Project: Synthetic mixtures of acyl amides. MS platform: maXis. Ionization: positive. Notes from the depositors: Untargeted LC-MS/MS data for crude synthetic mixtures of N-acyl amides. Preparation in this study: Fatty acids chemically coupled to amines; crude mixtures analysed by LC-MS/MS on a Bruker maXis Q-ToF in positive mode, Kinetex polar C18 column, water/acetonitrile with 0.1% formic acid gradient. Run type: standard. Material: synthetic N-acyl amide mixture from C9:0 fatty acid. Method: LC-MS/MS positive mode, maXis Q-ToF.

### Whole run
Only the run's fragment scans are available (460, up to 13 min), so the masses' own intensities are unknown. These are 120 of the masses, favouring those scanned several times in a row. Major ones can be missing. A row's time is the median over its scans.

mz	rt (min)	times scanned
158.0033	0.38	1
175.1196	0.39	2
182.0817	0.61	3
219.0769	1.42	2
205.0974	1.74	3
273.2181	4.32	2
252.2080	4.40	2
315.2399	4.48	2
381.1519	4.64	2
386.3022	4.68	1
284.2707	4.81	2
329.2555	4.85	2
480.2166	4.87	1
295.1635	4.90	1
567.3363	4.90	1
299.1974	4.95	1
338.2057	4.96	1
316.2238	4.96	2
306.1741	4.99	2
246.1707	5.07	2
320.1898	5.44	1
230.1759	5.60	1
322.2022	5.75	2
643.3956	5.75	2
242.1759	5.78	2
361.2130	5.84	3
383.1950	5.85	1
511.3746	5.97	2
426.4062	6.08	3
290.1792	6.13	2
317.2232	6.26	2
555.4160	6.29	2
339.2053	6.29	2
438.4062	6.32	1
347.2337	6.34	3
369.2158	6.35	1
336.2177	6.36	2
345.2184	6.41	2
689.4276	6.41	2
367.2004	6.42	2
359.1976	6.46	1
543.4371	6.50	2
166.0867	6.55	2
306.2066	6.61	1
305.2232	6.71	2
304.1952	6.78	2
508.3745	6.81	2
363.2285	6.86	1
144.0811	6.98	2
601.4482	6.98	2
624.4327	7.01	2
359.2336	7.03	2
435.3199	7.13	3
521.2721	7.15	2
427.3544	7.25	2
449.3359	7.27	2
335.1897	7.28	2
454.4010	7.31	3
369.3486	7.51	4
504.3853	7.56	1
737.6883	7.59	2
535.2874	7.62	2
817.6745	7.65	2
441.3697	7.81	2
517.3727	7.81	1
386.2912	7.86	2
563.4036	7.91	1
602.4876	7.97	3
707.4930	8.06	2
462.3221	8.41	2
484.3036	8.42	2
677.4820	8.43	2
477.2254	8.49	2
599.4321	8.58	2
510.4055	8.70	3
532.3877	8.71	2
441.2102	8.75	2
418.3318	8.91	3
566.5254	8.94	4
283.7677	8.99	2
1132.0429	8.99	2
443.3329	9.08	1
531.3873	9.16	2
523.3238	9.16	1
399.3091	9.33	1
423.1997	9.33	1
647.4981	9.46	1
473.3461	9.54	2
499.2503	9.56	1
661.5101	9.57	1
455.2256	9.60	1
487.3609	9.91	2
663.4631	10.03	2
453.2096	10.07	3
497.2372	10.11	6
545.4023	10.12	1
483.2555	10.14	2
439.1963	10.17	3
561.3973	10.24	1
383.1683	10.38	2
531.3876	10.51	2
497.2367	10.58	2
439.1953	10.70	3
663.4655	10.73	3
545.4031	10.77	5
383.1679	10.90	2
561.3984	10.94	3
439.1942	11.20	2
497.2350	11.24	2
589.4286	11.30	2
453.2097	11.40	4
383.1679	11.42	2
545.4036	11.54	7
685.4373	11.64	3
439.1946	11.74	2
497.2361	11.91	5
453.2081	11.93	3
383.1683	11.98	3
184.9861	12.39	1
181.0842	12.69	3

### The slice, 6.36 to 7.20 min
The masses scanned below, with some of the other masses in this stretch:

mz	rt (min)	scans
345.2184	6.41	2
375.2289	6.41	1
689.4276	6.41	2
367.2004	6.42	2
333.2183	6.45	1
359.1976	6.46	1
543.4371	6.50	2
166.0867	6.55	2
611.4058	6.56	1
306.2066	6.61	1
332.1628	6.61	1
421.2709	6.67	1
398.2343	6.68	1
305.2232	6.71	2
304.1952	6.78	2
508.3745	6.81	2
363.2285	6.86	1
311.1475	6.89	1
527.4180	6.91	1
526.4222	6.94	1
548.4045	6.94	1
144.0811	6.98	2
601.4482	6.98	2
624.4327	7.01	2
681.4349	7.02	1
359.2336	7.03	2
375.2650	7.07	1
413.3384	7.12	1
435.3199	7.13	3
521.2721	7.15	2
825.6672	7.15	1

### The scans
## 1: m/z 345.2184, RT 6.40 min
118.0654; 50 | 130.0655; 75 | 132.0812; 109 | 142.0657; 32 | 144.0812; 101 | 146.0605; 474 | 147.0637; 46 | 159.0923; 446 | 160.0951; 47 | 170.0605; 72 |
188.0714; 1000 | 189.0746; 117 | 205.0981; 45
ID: The ion is C20H29N2O3+. Confidence 0.99. Class: Carboxylic acids and derivatives.
Assigned peaks:
118.0654 = C8H8N+
130.0655 = C9H8N+
132.0812 = C9H10N+
144.0812 = C10H10N+
146.0605 = C9H8NO+
159.0923 = C10H11N2+
170.0605 = C11H8NO+
188.0714 = C11H10NO2+
205.0981 = C11H13N2O2+

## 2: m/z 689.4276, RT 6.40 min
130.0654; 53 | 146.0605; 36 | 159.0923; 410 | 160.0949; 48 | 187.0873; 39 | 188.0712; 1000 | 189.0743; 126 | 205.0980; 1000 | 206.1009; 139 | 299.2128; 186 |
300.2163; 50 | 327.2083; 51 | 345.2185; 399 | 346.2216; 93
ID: Small ions: 159.0923 C10H11N2+, 130.0654 C9H8N+. Commonly read as 159.0923 (tryptophan immonium), though other structures fit. No confident formula. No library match.

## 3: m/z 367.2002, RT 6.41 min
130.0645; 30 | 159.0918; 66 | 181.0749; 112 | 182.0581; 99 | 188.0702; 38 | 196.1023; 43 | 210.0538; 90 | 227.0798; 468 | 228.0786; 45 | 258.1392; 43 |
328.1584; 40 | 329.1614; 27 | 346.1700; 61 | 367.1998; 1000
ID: Ion C20H28N2NaO3+, likely [M+Na]+ of C20H28N2O3; structure open. Confidence 0.83.
Possible structures for C20H28N2O3 [M+Na]+ (probability):
CCCC(CC(C)C)C(=O)NC(Cc1c[nH]c2ccccc12)C(=O)O: 0.09
3-(1H-indol-3-yl)-2-(nonanoylamino)propanoic acid, CCCCCCCCC(=O)NC(Cc1c[nH]c2ccccc12)C(=O)O (in silico): 0.05
not listed: 0.86
Assigned peaks:
130.0645 = C9H8N+
159.0918 = C10H11N2+
181.0749 = C10H10N2Na+
182.0581 = C10H9NNaO+
188.0702 = C11H10NO2+
210.0538 = C11H9NNaO2+
227.0798 = C11H12N2NaO2+
367.1998 = precursor

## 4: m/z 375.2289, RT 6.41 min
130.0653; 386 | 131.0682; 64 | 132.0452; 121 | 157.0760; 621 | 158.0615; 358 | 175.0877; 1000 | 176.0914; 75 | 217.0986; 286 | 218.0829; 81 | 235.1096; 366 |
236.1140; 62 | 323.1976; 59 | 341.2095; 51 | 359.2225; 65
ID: Ion C21H31N2O4+, likely [M+H]+ of C21H30N2O4; structure open. Confidence 0.86.
Possible structures for C21H30N2O4 [M+H]+ (probability):
CCCCCCCCCC(=O)NC(CC1C(=O)Nc2ccccc21)C(=O)O (in silico): 0.07
CCCCCCCCCC(=O)NC(Cc1c[nH]c2ccc(O)cc12)C(=O)O (in silico): 0.06
not listed: 0.87
Assigned peaks:
130.0653 = C9H8N+
132.0452 = C8H6NO+
157.0760 = C10H9N2+
158.0615 = C10H8NO+
175.0877 = C10H11N2O+
217.0986 = C12H13N2O2+
323.1976 = C17H27N2O4+ loss of C4H4

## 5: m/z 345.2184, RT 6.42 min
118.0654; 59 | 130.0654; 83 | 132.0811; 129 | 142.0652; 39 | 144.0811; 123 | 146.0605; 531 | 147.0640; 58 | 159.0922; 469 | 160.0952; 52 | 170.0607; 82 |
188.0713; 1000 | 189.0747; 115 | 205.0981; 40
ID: Comes out with scan 3, and the two masses fit one molecule, C20H28N2O3, as [M+Na]+ there and [M+H]+ here. So this ion is probably C20H29N2O3+.
Assigned peaks:
118.0654 = C8H8N+
130.0654 = C9H8N+
132.0811 = C9H10N+
144.0811 = C10H10N+
146.0605 = C9H8NO+
159.0922 = C10H11N2+
170.0607 = C11H8NO+
188.0713 = C11H10NO2+
205.0981 = C11H13N2O2+

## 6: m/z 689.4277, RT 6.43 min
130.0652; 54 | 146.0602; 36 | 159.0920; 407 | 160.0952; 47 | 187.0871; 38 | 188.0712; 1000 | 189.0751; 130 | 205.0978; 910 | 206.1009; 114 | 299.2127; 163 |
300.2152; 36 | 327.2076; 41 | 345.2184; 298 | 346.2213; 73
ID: Elutes with scan 3, and the two masses fit one molecule, C20H28N2O3, as [M+Na]+ there and [2M+H]+ here. That would make the ion C40H57N4O6+.
Assigned peaks:
130.0652 = C9H8N+
159.0920 = C10H11N2+
188.0712 = C11H10NO2+
205.0978 = C11H13N2O2+
299.2127 = C19H27N2O+
327.2076 = C20H27N2O2+
345.2184 = C20H29N2O3+

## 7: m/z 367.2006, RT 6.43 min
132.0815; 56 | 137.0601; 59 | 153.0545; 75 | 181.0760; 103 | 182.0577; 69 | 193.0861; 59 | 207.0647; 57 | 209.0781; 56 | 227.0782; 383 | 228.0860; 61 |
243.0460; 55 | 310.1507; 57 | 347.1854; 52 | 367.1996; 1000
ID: The ion is C20H28N2NaO3+. Another ion of the same compound would help confirm this.

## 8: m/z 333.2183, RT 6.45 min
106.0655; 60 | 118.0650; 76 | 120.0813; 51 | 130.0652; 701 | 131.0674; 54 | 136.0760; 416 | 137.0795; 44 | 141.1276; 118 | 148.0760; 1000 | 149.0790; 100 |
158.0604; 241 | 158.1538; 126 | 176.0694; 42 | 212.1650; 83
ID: Ion C19H29N2O3+, likely [M+H]+ of C19H28N2O3; structure open. Confidence 0.78.
Assigned peaks:
106.0655 = C7H8N+
118.0650 = C8H8N+
120.0813 = C8H10N+
130.0652 = C9H8N+
136.0760 = C8H10NO+
141.1276 = C9H17O+
148.0760 = C9H10NO+
158.0604 = C10H8NO+
158.1538 = C9H20NO+
212.1650 = C12H22NO2+

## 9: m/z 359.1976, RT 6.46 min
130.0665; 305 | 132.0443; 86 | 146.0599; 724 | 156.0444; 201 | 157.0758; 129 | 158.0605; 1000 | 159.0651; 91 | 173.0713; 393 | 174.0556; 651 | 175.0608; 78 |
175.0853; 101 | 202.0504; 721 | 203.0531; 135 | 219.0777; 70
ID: Ion C20H27N2O4+, likely [M+H]+ of C20H26N2O4; structure open. Confidence 0.94. Class: Carboxylic acids and derivatives.
Assigned peaks:
130.0665 = C9H8N+
132.0443 = C8H6NO+
146.0599 = C9H8NO+
156.0444 = C10H6NO+
157.0758 = C10H9N2+
158.0605 = C10H8NO+
173.0713 = C10H9N2O+
174.0556 = C10H8NO2+
202.0504 = C11H8NO3+
219.0777 = C11H11N2O3+

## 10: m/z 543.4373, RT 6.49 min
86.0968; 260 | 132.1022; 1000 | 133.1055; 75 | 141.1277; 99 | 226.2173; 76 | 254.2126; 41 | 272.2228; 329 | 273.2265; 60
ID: Small ions: 141.1277 C9H17O+, 132.1022 C6H14NO2+, 86.0968 C5H12N+. Commonly read as 86.0968 (leucine or isoleucine immonium), though other structures fit. Tentative formulas, best first: C30H59N2O6+ 0.47. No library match.

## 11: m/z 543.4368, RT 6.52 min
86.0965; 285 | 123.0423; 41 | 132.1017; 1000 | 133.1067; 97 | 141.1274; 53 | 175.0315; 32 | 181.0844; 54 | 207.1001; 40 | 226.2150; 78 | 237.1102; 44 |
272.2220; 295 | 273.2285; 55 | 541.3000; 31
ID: Small ions: 141.1274 C9H17O+, 86.0965 C5H12N+. Commonly read as 86.0965 (leucine or isoleucine immonium), though other structures fit. No confident formula. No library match.

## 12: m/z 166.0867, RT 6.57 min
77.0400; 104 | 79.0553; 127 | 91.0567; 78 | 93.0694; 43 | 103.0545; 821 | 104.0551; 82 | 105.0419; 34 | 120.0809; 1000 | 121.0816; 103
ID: C9H11NO2, seen as [M+H]+. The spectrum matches Phenylalanine, NC(Cc1ccccc1)C(=O)O (MSI level 2). Belongs to Carboxylic acids and derivatives.
Assigned peaks:
79.0553 = C6H7+ (piece *c1ccccc1)
93.0694 = C7H9+ (piece *Cc1ccccc1)
103.0545 = C8H7+ loss of CH5NO2
120.0809 = C8H10N+ phenylalanine immonium

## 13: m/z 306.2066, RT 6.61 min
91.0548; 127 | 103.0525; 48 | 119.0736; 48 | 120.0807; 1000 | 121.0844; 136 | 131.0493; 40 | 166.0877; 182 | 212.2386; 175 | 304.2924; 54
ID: The ion is C18H28NO3+. Confidence 1.00. Class: Carboxylic acids and derivatives.
Assigned peaks:
91.0548 = C7H7+
120.0807 = C8H10N+
131.0493 = C9H7O+
166.0877 = C9H12NO2+

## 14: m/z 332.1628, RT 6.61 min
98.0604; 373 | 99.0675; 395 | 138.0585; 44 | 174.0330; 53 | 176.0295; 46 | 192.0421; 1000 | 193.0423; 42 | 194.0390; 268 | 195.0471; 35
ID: Tentative composition C17H27KNO3+. Confidence 0.72.
Possible structures for C17H27NO3 [M+K]+ (probability):
dopamine-C9:0, CCCCCCCCC(=O)NCCc1ccc(O)c(O)c1: 0.25
not listed: 0.75
Assigned peaks:
98.0604 = C5H8NO+
174.0330 = C8H9KNO+
192.0421 = C8H11KNO2+

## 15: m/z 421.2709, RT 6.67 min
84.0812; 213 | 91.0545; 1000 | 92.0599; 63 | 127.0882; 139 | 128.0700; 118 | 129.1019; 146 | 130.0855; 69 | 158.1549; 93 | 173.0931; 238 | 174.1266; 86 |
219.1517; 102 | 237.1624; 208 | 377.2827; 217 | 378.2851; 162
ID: Tentative composition C23H37N2O5+. Confidence 0.84.
Assigned peaks:
84.0812 = C5H10N+
91.0545 = C7H7+
128.0700 = C6H10NO2+
129.1019 = C6H13N2O+
158.1549 = C9H20NO+
173.0931 = C7H13N2O3+

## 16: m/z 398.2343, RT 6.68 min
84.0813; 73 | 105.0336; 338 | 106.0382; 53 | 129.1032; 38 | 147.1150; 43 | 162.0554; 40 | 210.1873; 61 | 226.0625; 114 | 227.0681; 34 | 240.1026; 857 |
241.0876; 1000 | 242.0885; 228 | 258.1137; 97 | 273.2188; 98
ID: Tentative composition C19H37NNaO4S+. Another ion of the same compound would help confirm this. Confidence 0.66.
Assigned peaks:
84.0813 = C5H10N+
105.0336 = C7H5O+
240.1026 = C10H19NNaO2S+
241.0876 = C10H18NaO3S+
258.1137 = C10H21NNaO3S+
273.2188 = C17H30NaO+

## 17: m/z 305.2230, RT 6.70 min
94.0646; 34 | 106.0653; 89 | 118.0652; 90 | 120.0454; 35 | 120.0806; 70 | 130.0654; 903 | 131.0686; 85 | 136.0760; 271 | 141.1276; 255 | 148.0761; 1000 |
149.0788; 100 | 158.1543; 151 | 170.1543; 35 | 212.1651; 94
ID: Ion C18H29N2O2+, likely [M+H]+ of C18H28N2O2; structure open. Confidence 0.96.
Possible structures for C18H28N2O2 [M+H]+ (probability):
CCCCCCCCC(=O)NCCC(=O)c1ccccc1N (in silico): 0.21
not listed: 0.79
Assigned peaks:
106.0653 = C7H8N+
118.0652 = C8H8N+
120.0806 = C8H10N+
130.0654 = C9H8N+
136.0760 = C8H10NO+
141.1276 = C9H17O+
148.0761 = C9H10NO+
158.1543 = C9H20NO+
212.1651 = C12H22NO2+ loss of C6H7N

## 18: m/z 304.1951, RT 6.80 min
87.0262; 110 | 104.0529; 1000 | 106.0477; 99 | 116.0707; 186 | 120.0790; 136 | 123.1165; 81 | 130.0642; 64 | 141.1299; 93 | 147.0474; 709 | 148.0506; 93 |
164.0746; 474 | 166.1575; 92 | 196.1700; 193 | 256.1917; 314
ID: Level 3: related to the [M+H]+ ion of Met-C9:0, CCCCCCCCC(=O)NC(CCSC)C(=O)O, with +CH2 (+14.0157 Da). Likely C15H29NO3S, observed as [M+H]+. Reads as one more CH2 (methylated form or homolog). The scaffold is a hypothesis.
Assigned peaks:
87.0262 = C4H7S+
104.0529 = C4H10NS+
116.0707 = C5H10NO2+
123.1165 = C9H15+
147.0474 = C6H11O2S+
164.0746 = C6H14NO2S+
196.1700 = C12H22NO+
256.1917 = C14H26NO3+ loss of CH4S

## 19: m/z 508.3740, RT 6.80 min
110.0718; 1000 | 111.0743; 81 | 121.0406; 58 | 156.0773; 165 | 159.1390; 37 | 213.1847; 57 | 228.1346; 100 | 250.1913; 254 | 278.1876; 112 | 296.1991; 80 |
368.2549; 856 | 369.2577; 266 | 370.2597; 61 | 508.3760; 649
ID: Small ions: 156.0773 C6H10N3O2+, 110.0718 C5H8N3+. Commonly read as 110.0718 (histidine immonium), though other structures fit. No confident formula. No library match.

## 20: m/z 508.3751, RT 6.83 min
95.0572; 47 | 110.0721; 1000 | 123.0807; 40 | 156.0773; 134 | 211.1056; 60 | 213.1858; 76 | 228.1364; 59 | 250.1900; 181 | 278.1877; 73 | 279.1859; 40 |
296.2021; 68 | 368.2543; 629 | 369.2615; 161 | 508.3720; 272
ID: Small ions: 156.0773 C6H10N3O2+, 110.0721 C5H8N3+. Commonly read as 110.0721 (histidine immonium), though other structures fit. No confident formula. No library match.

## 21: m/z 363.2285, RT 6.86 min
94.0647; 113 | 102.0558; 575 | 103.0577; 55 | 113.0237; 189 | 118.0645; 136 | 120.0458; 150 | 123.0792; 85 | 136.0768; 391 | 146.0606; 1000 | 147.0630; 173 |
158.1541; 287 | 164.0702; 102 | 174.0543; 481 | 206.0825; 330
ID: Small ions: 158.1541 C9H20NO+, 113.0237 C5H5O3+, 102.0558 C4H8NO2+. No confident formula. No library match.

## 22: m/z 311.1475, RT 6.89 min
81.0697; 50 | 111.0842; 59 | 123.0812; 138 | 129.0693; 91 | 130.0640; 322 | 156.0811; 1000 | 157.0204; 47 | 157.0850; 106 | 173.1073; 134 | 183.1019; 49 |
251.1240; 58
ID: Small ions: 173.1073 C11H13N2+, 156.0811 C11H10N+, 123.0812 C8H11O+. No confident formula. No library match.

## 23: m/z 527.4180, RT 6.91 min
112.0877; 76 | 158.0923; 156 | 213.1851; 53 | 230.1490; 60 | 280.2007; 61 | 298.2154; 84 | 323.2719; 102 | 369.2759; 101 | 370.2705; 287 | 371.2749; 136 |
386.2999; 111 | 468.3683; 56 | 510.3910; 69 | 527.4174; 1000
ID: Losses from the precursor: NH3 to 510.3910. Small ions: 112.0877 C5H10N3+. No confident formula. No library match.

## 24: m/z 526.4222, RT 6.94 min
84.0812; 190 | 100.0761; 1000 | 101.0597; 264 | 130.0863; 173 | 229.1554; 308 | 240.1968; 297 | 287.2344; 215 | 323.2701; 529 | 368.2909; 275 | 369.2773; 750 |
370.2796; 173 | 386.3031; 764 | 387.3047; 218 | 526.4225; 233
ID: Tentative composition C29H56N3O5+. Confidence 0.56.
Assigned peaks:
84.0812 = C5H10N+
100.0761 = C5H10NO+
101.0597 = C5H9O2+
130.0863 = C6H12NO2+
229.1554 = C11H21N2O3+
240.1968 = C14H26NO2+
287.2344 = C15H31N2O3+
323.2701 = C19H35N2O2+
368.2909 = C20H38N3O3+
386.3031 = C20H40N3O4+
526.4225 = precursor

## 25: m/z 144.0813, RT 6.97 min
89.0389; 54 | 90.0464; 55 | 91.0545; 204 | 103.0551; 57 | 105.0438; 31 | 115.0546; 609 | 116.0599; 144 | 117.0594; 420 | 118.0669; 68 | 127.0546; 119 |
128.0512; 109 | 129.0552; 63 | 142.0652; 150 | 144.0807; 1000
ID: The ion is C10H10N+.

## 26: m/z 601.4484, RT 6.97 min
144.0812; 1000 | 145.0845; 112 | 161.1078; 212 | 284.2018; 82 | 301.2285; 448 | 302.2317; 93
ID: Level 2: tryptamine-C9:0 | C19H28N2O | [2M+H]+ | CCCCCCCCC(=O)NCCc1c[nH]c2ccccc12.
Assigned peaks:
144.0812 = C10H10N+ (piece *CCc1c[nH]c2ccccc12)
161.1078 = C10H13N2+ (piece *NCCc1c[nH]c2ccccc12)
284.2018 = C19H26NO+
301.2285 = C19H29N2O+

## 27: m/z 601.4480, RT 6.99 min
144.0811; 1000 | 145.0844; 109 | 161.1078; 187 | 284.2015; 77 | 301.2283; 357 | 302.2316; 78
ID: C19H28N2O, seen as [2M+H]+. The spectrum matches tryptamine-C9:0, CCCCCCCCC(=O)NCCc1c[nH]c2ccccc12 (MSI level 2).
Assigned peaks:
144.0811 = C10H10N+ (piece *CCc1c[nH]c2ccccc12)
161.1078 = C10H13N2+ (piece *NCCc1c[nH]c2ccccc12)
284.2015 = C19H26NO+
301.2283 = C19H29N2O+

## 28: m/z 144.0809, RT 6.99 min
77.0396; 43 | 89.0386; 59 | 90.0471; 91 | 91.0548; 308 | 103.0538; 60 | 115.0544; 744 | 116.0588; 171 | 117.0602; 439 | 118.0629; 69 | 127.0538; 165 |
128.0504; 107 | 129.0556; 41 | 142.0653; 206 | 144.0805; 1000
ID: The ion is C10H10N+. Confidence 1.00. Class: Indoles and derivatives.
Assigned peaks:
77.0396 = C6H5+ loss of C4H5N
89.0386 = C7H5+ loss of C3H5N
90.0471 = C7H6+•
91.0548 = C7H7+ loss of C3H3N
103.0538 = C8H7+ loss of C2H3N
115.0544 = C9H7+ loss of CH3N
127.0538 = C10H7+ loss of NH3
128.0504 = C9H6N+ loss of CH4
144.0805 = precursor

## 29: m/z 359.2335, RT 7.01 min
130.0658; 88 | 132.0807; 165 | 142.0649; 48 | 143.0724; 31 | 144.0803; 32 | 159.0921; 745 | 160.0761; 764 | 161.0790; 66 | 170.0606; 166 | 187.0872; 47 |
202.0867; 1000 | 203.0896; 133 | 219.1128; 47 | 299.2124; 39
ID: Level 3: related to the [M+H]+ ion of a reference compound, CCCCCCCCC(=O)NC(Cc1c[nH]c2ccccc12)C(=O)O, with +CH2 (+14.0157 Da). Formula C21H30N2O3, [M+H]+. Most simply one more CH2 (methylated form or homolog), position undetermined.
Assigned peaks:
130.0658 = C9H8N+
132.0807 = C9H10N+
142.0649 = C10H8N+
144.0803 = C10H10N+
159.0921 = C10H11N2+
160.0761 = C10H10NO+
170.0606 = C11H8NO+
187.0872 = C11H11N2O+
202.0867 = C12H12NO2+
219.1128 = C12H15N2O2+
299.2124 = C19H27N2O+ loss of C2H4O2

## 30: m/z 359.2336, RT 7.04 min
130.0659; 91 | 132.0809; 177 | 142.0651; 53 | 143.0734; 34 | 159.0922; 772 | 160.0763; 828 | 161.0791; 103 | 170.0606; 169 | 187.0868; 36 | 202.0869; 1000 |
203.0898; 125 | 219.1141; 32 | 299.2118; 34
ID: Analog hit: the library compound | CCCCCCCCC(=O)NC(Cc1c[nH]c2ccccc12)C(=O)O | [M+H]+ | delta +14.0157 | +CH2. Formula C21H30N2O3, [M+H]+. Likely change: one more CH2 (methylated form or homolog).
Assigned peaks:
130.0659 = C9H8N+
132.0809 = C9H10N+
142.0651 = C10H8N+
159.0922 = C10H11N2+
160.0763 = C10H10NO+
170.0606 = C11H8NO+
187.0868 = C11H11N2O+
202.0869 = C12H12NO2+
219.1141 = C12H15N2O2+
299.2118 = C19H27N2O+ loss of C2H4O2

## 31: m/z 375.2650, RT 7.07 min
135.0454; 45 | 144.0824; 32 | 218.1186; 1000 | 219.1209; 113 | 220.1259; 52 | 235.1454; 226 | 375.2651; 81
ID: The ion is C22H35N2O3+. Confidence 0.91.
Possible structures for C22H34N2O3 [M+H]+ (probability):
CCCC1(CO)CCCN(Cc2ccc(OCC(=O)N3CCCC3)cc2)C1: 0.11
not listed: 0.89
Assigned peaks:
135.0454 = C8H7O2+
218.1186 = C13H16NO2+
235.1454 = C13H19N2O2+
375.2651 = precursor

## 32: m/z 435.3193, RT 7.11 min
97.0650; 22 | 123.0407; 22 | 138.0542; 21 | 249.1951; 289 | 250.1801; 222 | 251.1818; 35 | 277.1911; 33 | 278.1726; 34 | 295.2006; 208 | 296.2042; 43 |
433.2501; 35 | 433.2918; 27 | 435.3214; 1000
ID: Tentatively 2,5-bis(nonanoylamino)pentanoic acid, CCCCCCCCC(=O)NCCCC(NC(=O)CCCCCCCC)C(=O)O (C23H44N2O4, [M+Na]+). Confidence 0.65. Class: Carboxylic acids and derivatives. Another ion of the same compound would help confirm this.
Assigned peaks:
97.0650 = C6H9O+
123.0407 = C2H7N2O4+
249.1951 = C13H26N2NaO+
250.1801 = C15H24NO2+
278.1726 = C14H25NNaO3+
295.2006 = C14H28N2NaO3+
435.3214 = precursor

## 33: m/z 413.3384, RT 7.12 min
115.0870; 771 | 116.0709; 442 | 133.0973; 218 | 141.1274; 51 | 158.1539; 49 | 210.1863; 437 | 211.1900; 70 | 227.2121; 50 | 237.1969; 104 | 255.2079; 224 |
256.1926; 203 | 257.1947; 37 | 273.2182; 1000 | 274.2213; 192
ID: Elutes with scan 32, and the two masses fit one molecule, C23H44N2O4, as [M+Na]+ there and [M+H]+ here. Likely 2,5-bis(nonanoylamino)pentanoic acid, CCCCCCCCC(=O)NCCCC(NC(=O)CCCCCCCC)C(=O)O (C23H44N2O4, [M+H]+). Confidence 0.77. Class: Carboxylic acids and derivatives.
Possible structures for C23H44N2O4 [M+H]+ (probability):
2,5-bis(nonanoylamino)pentanoic acid, CCCCCCCCC(=O)NCCCC(NC(=O)CCCCCCCC)C(=O)O: 0.77
5-amino-2-[di(nonanoyl)amino]pentanoic acid, CCCCCCCCC(=O)N(C(=O)CCCCCCCC)C(CCCN)C(=O)O: 0.07
not listed: 0.16
Assigned peaks:
115.0870 = C5H11N2O+
116.0709 = C5H10NO2+
133.0973 = C5H13N2O2+
141.1274 = C9H17O+ (piece *C(=O)CCCCCCCC)
158.1539 = C9H20NO+ (piece *NC(=O)CCCCCCCC)
210.1863 = C13H24NO+
227.2121 = C13H27N2O+
237.1969 = C14H25N2O+
255.2079 = C14H27N2O2+
273.2182 = C14H29N2O3+

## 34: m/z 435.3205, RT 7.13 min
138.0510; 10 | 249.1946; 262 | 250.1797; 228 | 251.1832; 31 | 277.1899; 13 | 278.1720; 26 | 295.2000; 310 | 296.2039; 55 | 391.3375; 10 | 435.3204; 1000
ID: Elutes with scan 33, and together they fit one molecule, C23H44N2O4, as [M+H]+ there and [M+Na]+ here. Likely 2,5-bis(nonanoylamino)pentanoic acid, CCCCCCCCC(=O)NCCCC(NC(=O)CCCCCCCC)C(=O)O (C23H44N2O4, [M+Na]+). Confidence 0.72. Class: Carboxylic acids and derivatives. Another ion of the same compound would help confirm this.
Assigned peaks:
249.1946 = C13H26N2NaO+
277.1899 = C14H26N2NaO2+
295.2000 = C14H28N2NaO3+
435.3204 = precursor

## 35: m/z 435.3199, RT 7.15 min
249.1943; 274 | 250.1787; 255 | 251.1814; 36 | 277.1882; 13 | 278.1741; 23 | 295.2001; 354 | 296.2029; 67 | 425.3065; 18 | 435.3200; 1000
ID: Appears at about the same time as scan 33, and the two masses fit one molecule, C23H44N2O4, as [M+H]+ there and [M+Na]+ here. Likely 2,5-bis(nonanoylamino)pentanoic acid, CCCCCCCCC(=O)NCCCC(NC(=O)CCCCCCCC)C(=O)O (C23H44N2O4, [M+Na]+). Confidence 0.71. Class: Carboxylic acids and derivatives. Another ion of the same compound would help confirm this.
Assigned peaks:
249.1943 = C13H26N2NaO+
250.1787 = C13H25NNaO2+
278.1741 = C14H25NNaO3+
295.2001 = C14H28N2NaO3+
435.3200 = precursor

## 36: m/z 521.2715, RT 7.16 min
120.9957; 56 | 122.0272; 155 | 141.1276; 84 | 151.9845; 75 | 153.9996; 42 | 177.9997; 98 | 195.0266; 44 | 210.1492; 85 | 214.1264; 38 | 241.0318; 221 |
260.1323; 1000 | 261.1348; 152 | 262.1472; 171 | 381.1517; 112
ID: Ion C24H45N2O6S2+, likely [M+H]+ of C24H44N2O6S2; structure open. Confidence 0.98. Class: Carboxylic acids and derivatives.
Possible structures for C24H44N2O6S2 [M+H]+ (probability):
CCCCCCCCC(=O)NC(CSSCC(NC(=O)CCCCCCCC)C(=O)O)C(=O)O (in silico): 0.21
not listed: 0.79
Assigned peaks:
120.9957 = C3H5O3S+
122.0272 = C3H8NO2S+
141.1276 = C9H17O+
151.9845 = C3H6NO2S2+
153.9996 = C3H8NO2S2+
177.9997 = C5H8NO2S2+
210.1492 = C12H20NO2+
260.1323 = C12H22NO3S+
381.1517 = C15H29N2O5S2+

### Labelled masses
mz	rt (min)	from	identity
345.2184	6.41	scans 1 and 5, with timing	probably [M+H]+ of the molecule that gives 367.2004 (C20H28N2O3)
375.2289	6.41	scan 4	probably C21H30N2O4 [M+H]+
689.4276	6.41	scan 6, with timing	probably [2M+H]+ of the molecule that gives 367.2004 (C20H28N2O3)
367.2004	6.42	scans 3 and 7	probably C20H28N2O3 [M+Na]+
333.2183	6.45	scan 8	probably C19H28N2O3 [M+H]+
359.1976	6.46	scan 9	probably C20H26N2O4 [M+H]+
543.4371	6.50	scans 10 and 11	no label
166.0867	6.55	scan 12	putatively Phenylalanine, C9H11NO2 [M+H]+
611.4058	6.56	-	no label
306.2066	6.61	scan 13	C18H28NO3+
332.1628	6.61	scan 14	tentatively C17H27KNO3+
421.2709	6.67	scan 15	tentatively C23H37N2O5+
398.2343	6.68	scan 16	tentatively C19H37NNaO4S+
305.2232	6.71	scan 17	probably C18H28N2O2 [M+H]+
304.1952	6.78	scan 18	probably C15H29NO3S [M+H]+
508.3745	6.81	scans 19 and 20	no label
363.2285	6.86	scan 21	no label
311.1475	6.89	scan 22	no label
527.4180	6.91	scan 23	no label
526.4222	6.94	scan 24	tentatively C29H56N3O5+
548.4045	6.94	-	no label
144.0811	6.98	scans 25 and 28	probably C10H10N+
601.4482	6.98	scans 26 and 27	putatively tryptamine-C9:0, C19H28N2O [2M+H]+
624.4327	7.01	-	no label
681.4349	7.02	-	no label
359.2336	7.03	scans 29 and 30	probably C21H30N2O3 [M+H]+
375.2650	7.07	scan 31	C22H35N2O3+
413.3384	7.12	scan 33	likely 2,5-bis(nonanoylamino)pentanoic acid, C23H44N2O4 [M+H]+
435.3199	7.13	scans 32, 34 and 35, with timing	probably [M+Na]+ of the molecule that gives 413.3384 (likely 2,5-bis(nonanoylamino)pentanoic acid)
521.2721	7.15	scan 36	probably C24H44N2O6S2 [M+H]+
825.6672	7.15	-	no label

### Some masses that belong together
- At 6.42 min, 3 masses probably come from one molecule, C20H28N2O3: 367.2004 [M+Na]+, 345.2184 [M+H]+ and 689.4276 [2M+H]+.
- At 7.12 min, 2 masses probably come from one molecule, likely 2,5-bis(nonanoylamino)pentanoic acid (C23H44N2O4): 413.3384 [M+H]+ and 435.3199 [M+Na]+.